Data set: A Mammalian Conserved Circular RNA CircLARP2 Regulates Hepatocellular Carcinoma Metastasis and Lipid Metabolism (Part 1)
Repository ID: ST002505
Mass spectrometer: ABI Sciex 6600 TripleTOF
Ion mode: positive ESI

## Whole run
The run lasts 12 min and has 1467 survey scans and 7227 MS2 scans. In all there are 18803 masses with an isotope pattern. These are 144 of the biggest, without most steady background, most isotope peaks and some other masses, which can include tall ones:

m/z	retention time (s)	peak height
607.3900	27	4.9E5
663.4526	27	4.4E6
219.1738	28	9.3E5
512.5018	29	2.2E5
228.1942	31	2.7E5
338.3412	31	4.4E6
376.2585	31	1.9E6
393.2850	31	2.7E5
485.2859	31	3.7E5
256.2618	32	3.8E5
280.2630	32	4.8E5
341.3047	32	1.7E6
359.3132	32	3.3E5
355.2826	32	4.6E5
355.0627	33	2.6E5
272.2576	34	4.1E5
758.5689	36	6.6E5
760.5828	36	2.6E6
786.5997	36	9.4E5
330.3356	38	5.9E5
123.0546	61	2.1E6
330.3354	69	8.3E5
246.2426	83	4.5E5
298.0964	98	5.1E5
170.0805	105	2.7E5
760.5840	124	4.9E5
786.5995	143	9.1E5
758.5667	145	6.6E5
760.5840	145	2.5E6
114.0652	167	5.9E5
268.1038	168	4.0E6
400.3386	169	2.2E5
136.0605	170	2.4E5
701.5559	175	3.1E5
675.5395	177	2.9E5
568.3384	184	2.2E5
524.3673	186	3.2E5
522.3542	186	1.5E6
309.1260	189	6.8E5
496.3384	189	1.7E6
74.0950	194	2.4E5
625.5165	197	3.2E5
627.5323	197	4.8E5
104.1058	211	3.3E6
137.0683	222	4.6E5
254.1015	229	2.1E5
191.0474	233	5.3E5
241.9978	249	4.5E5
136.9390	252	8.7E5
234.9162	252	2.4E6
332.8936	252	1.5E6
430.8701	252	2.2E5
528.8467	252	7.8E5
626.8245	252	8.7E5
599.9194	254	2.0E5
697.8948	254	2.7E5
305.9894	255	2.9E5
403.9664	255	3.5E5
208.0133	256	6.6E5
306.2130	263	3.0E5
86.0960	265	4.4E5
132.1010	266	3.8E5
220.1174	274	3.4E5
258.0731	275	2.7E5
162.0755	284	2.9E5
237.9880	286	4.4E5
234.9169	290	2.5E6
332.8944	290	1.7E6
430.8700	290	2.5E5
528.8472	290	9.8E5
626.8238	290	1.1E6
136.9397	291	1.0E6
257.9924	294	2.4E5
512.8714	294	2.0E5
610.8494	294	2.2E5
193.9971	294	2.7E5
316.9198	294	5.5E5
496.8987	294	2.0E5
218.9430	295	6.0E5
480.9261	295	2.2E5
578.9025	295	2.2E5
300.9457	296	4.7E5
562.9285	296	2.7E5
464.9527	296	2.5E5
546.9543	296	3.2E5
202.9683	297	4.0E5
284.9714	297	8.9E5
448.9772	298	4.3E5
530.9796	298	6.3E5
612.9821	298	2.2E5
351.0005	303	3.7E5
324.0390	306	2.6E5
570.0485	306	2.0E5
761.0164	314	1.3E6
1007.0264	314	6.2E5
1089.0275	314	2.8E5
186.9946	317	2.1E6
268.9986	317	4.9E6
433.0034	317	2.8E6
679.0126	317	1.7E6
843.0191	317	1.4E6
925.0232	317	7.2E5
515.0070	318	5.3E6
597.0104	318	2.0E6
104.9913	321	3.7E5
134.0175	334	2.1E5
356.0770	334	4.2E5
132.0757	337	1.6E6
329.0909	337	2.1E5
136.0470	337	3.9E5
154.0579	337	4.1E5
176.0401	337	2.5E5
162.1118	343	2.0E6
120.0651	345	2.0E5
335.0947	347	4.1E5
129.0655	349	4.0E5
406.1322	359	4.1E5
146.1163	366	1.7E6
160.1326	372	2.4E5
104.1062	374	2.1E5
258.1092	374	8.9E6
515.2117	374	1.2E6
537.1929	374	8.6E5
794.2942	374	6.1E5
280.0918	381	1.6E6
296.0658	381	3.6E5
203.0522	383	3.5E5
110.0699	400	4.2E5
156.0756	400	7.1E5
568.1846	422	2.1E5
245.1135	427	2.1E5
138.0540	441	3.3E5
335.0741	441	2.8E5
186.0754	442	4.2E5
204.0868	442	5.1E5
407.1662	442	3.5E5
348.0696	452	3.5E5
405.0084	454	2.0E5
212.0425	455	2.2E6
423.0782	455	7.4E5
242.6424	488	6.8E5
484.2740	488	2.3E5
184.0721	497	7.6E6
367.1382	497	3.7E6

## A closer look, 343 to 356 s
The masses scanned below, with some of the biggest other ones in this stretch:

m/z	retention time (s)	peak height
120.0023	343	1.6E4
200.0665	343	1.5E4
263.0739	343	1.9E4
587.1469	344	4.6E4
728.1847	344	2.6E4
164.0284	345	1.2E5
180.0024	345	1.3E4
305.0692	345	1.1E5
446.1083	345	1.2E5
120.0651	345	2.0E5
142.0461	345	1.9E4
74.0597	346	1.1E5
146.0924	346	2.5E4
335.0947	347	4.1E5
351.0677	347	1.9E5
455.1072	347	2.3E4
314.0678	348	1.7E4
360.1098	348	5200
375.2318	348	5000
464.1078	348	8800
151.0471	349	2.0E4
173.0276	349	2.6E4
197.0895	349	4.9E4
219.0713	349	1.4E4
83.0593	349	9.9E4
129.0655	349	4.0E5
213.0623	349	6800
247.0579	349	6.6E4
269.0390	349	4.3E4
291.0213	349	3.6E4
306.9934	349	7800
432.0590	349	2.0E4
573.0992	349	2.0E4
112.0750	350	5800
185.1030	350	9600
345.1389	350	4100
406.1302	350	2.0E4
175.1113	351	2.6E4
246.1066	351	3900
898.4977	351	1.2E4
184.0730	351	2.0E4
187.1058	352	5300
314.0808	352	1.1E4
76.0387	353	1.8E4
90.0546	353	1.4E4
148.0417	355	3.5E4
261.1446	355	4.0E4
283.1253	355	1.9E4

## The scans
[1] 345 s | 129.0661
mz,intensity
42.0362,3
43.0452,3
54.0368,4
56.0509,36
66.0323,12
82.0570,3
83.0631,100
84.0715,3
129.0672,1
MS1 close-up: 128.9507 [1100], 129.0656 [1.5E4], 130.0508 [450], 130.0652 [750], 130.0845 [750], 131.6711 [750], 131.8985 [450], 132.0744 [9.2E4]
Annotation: Composition C5H9N2O2+; not identified further. This scan alone may not settle the call.

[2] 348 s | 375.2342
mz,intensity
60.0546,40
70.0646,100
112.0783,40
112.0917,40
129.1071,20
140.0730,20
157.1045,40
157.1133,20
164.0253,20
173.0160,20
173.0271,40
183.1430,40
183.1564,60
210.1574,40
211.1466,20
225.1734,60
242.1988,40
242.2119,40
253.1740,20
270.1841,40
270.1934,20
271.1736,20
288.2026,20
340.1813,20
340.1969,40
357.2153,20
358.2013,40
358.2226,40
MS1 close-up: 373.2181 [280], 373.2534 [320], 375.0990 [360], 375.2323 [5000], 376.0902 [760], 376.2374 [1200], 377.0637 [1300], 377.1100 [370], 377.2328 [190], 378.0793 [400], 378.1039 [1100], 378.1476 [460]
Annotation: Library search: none. No formula scored well. Precursor loses H2O + NH3 to 340.1969. By mass alone: 70.0646 C4H8N+. Commonly read as 70.0646 (proline immonium), though other structures fit.

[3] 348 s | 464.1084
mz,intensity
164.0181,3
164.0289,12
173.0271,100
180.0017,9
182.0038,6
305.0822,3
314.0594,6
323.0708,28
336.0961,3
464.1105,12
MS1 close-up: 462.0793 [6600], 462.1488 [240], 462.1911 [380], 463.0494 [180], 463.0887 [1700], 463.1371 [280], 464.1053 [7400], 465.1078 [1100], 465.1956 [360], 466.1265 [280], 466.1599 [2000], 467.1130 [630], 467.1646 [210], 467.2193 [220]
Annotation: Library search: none. Ranked ion formulas (unconfirmed): C23H18N3O8+, score 0.10.

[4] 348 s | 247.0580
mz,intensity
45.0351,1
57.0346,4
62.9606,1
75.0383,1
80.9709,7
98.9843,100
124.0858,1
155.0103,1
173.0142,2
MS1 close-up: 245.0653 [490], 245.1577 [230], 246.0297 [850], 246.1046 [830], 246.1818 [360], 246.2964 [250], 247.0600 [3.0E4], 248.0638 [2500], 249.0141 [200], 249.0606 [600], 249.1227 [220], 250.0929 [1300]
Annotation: Tentatively glycero-3-phospho-(1'-glycerol), O=P(O)(OCC(O)CO)OCC(O)CO (C6H15O8P, [M+H]+). Confidence 0.68.
Annotated peaks: 57.0346: C3H5O+; 98.9843: H4O4P+
Candidates for C6H15O8P [M+H]+, with the chance of each: glycero-3-phospho-(1'-glycerol), O=P(O)(OCC(O)CO)OCC(O)CO 0.68; O=P(O)(OCC(O)CO)OC(CO)CO 0.04; none of these 0.28

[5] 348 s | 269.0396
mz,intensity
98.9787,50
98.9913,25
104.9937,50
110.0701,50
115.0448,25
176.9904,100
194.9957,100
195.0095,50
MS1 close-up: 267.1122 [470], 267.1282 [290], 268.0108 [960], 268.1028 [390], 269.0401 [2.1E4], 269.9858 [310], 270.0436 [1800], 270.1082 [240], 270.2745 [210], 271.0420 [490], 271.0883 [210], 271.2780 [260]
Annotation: Comes out with scan 4, and together they fit one molecule, C6H15O8P, as [M+H]+ there and [M+Na]+ here. That would make the ion C6H15NaO8P+.

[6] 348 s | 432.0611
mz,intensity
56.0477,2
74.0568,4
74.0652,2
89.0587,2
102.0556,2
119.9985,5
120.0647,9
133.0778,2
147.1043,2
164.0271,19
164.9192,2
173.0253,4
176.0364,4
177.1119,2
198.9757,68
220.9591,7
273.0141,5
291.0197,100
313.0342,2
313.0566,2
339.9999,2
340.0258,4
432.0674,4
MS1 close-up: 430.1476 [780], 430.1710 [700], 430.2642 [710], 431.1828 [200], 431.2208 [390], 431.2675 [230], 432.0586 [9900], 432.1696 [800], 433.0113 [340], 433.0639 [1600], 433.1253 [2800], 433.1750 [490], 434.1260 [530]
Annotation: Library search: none. Ranked ion formulas (unconfirmed): C15H19N3O8PS+, score 0.09. By mass alone: 120.0647 C4H10NO3+.

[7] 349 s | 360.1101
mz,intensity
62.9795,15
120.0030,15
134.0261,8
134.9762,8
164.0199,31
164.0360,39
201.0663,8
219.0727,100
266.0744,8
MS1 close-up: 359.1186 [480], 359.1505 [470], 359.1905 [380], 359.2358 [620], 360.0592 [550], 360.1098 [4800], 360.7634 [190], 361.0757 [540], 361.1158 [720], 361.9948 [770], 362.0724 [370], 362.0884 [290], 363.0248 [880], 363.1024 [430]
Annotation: Tentative composition C14H19N5NaO3S+. This ion alone may not settle the call. Confidence 0.71.
Annotated peaks: 134.0261: C4H8NO2S+; 219.0727: C9H12N2NaO3+

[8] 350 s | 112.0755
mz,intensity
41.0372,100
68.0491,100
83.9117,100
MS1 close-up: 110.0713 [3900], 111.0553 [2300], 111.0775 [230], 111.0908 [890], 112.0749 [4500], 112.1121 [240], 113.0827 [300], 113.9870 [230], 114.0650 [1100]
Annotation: Composition C6H10NO+; not identified further. Confidence 0.94.
Annotated peaks: 41.0372: C3H5+ (loss of C3H5NO); 68.0491: C4H6N+ (loss of C2H4O)

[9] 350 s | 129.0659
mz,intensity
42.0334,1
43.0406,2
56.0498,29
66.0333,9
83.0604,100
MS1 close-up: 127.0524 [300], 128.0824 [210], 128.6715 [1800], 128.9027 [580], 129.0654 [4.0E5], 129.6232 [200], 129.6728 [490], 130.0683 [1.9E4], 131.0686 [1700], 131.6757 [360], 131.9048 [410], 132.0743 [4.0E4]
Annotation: Composition C5H9N2O2+; not identified further. Confidence 1.00. Likely class: Carboxylic acids and derivatives.
Annotated peaks: 56.0498: C3H6N+ (loss of C2H3NO2); 66.0333: C4H4N+ (loss of CH5NO2); 83.0604: C4H7N2+ (loss of CH2O2)

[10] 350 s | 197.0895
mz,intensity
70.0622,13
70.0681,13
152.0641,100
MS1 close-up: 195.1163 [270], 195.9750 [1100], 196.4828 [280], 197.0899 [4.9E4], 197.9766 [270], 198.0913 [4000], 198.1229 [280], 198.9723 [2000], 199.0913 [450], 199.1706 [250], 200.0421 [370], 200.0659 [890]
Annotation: Composition C7H14N2NaO3+; not identified further. This ion alone may not settle the call. Much of the strong signal is not assigned to this ion.

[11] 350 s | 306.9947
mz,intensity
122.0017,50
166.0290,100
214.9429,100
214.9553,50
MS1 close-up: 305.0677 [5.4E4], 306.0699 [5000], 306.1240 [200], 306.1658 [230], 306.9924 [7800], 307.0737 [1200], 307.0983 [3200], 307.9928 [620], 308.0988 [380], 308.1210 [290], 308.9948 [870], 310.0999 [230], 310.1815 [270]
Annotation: Tentative composition C6H14KNaO8P+. This ion alone may not settle the call.

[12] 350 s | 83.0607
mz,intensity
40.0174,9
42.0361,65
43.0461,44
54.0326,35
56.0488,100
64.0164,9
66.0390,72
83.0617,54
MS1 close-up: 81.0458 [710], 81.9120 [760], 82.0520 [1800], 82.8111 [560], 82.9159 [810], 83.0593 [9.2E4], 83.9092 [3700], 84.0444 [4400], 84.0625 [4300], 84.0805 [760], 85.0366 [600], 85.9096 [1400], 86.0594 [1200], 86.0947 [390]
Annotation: Appears at about the same time as scan 9, whose fragments include this mass, so it may be a piece formed before the scan. From this scan alone: The ion at 42.0361 would be the monomer if this is a proton-bound dimer. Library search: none. No formula scored well. Precursor loses HCN to 56.0488. By mass alone: 56.0488 C3H6N+, 54.0326 C3H4N+, 40.0174 C2H2N+.

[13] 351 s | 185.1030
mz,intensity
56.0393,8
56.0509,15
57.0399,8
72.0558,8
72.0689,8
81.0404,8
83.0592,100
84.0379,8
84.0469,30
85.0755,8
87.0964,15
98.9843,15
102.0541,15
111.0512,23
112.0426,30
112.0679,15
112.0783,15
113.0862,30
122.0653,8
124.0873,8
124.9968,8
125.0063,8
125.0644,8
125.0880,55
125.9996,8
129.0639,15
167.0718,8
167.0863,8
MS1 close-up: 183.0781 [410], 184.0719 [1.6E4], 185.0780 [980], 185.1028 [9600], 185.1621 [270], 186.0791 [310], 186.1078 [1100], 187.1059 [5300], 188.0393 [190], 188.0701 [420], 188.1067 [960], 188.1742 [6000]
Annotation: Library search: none. No formula scored well. By mass alone: 102.0541 C4H8NO2+, 85.0755 C4H9N2+.

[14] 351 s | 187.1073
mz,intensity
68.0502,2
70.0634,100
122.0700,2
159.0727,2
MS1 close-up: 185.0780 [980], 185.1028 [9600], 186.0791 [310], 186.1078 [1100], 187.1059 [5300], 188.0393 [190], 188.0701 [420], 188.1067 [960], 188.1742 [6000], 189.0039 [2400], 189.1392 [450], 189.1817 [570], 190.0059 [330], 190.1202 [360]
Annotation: Composition C8H15N2O3+; not identified further. This scan alone may not settle the call.

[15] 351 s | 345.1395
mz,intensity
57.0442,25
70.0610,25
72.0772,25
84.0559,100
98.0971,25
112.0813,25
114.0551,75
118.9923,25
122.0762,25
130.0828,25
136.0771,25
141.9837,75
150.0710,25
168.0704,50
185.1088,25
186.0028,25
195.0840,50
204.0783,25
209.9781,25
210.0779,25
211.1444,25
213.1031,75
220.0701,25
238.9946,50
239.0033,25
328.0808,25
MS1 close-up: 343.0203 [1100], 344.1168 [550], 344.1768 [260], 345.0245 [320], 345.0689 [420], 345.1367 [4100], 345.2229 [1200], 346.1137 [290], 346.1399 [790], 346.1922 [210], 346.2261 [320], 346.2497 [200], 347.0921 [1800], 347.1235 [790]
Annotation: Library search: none. No formula scored well. By mass alone: 114.0551 C5H8NO2+, 98.0971 C6H12N+, 57.0442 C2H5N2+.

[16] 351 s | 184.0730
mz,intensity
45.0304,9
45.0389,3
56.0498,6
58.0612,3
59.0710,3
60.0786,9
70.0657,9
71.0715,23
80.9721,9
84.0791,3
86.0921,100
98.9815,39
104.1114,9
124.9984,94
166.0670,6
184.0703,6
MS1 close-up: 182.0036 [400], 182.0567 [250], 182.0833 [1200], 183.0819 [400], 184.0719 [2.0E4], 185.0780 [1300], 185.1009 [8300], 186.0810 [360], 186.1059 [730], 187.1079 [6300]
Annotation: Composition C5H15NO4P+; not identified further. This scan alone may not settle the call. Much of the strong signal is not assigned to this ion.

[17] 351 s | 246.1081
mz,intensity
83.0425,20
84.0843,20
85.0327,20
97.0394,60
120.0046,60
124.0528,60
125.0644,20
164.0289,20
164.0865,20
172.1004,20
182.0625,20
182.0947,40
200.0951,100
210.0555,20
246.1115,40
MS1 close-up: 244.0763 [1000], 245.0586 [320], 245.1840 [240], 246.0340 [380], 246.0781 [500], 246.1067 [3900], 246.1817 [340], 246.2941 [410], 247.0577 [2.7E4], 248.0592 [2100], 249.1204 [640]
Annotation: Tentative composition C12H17NNaO3+. This ion alone may not settle the call. Much of the strong signal is not assigned to this ion.

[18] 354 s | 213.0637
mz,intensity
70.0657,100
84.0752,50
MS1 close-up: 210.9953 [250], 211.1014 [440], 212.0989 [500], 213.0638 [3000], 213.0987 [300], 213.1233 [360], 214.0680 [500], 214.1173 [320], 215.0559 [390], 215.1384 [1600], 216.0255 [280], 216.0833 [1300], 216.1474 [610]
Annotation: Comes out with scan 10, and together they fit one molecule, C7H14N2O3, as [M+Na]+ there and [M+K]+ here. The ion is then C7H14KN2O3+.
Annotated peaks: 70.0657: C4H8N+

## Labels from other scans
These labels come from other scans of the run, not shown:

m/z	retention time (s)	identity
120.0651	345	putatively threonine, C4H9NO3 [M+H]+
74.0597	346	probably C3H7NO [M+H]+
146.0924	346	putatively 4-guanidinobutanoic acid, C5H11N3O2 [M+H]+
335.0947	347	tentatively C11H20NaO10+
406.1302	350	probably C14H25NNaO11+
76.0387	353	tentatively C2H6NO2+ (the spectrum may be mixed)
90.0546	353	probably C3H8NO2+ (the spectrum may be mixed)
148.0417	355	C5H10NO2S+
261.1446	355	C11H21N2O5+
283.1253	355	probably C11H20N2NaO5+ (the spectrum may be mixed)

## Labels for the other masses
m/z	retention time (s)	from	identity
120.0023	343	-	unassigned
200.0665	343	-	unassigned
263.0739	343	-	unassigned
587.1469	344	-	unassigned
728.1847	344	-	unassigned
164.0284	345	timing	probably [M+2Na-H]+ of the molecule that gives 120.0651 (putatively threonine)
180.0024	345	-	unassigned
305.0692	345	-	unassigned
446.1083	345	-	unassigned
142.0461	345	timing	probably [M+Na]+ of the molecule that gives 120.0651 (putatively threonine)
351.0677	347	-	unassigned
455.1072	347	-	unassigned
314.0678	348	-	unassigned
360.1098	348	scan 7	tentatively C14H19N5NaO3S+
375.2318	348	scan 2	unassigned
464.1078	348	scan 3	unassigned
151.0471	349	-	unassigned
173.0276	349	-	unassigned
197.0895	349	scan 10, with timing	probably [M+Na]+ of the molecule that gives 213.0623 (C7H14N2O3)
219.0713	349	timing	probably [M+2Na-H]+ of the molecule that gives 213.0623 (C7H14N2O3)
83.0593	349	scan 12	unassigned
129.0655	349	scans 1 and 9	probably C5H9N2O2+
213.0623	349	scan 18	probably C7H14N2O3 [M+K]+
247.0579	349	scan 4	tentatively glycero-3-phospho-(1'-glycerol), C6H15O8P [M+H]+
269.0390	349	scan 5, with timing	probably [M+Na]+ of the molecule that gives 247.0579 (tentatively glycero-3-phospho-(1'-glycerol))
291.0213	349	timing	probably [M+2Na-H]+ of the molecule that gives 247.0579 (tentatively glycero-3-phospho-(1'-glycerol))
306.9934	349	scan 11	tentatively C6H14KNaO8P+
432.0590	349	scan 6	unassigned
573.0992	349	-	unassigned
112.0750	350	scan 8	C6H10NO+
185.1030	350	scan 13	unassigned
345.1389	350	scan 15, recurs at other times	unassigned (perhaps background, or a peak's tail)
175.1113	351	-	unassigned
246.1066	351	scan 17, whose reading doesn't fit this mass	unassigned
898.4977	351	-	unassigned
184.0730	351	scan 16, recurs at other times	probably C5H15NO4P+ (the spectrum may be mixed) (perhaps background, or a peak's tail)
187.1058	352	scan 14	probably C8H15N2O3+
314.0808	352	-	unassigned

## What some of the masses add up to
- At 345 s, 3 masses probably come from one molecule, putatively threonine (C4H9NO3): 120.0651 [M+H]+, 142.0461 [M+Na]+ and 164.0284 [M+2Na-H]+.
- At 349 s, 3 masses probably come from one molecule, tentatively glycero-3-phospho-(1'-glycerol) (C6H15O8P): 247.0579 [M+H]+, 269.0390 [M+Na]+ and 291.0213 [M+2Na-H]+.
- At 349 s, 3 masses probably come from one molecule, C7H14N2O3: 213.0623 [M+K]+, 197.0895 [M+Na]+ and 219.0713 [M+2Na-H]+.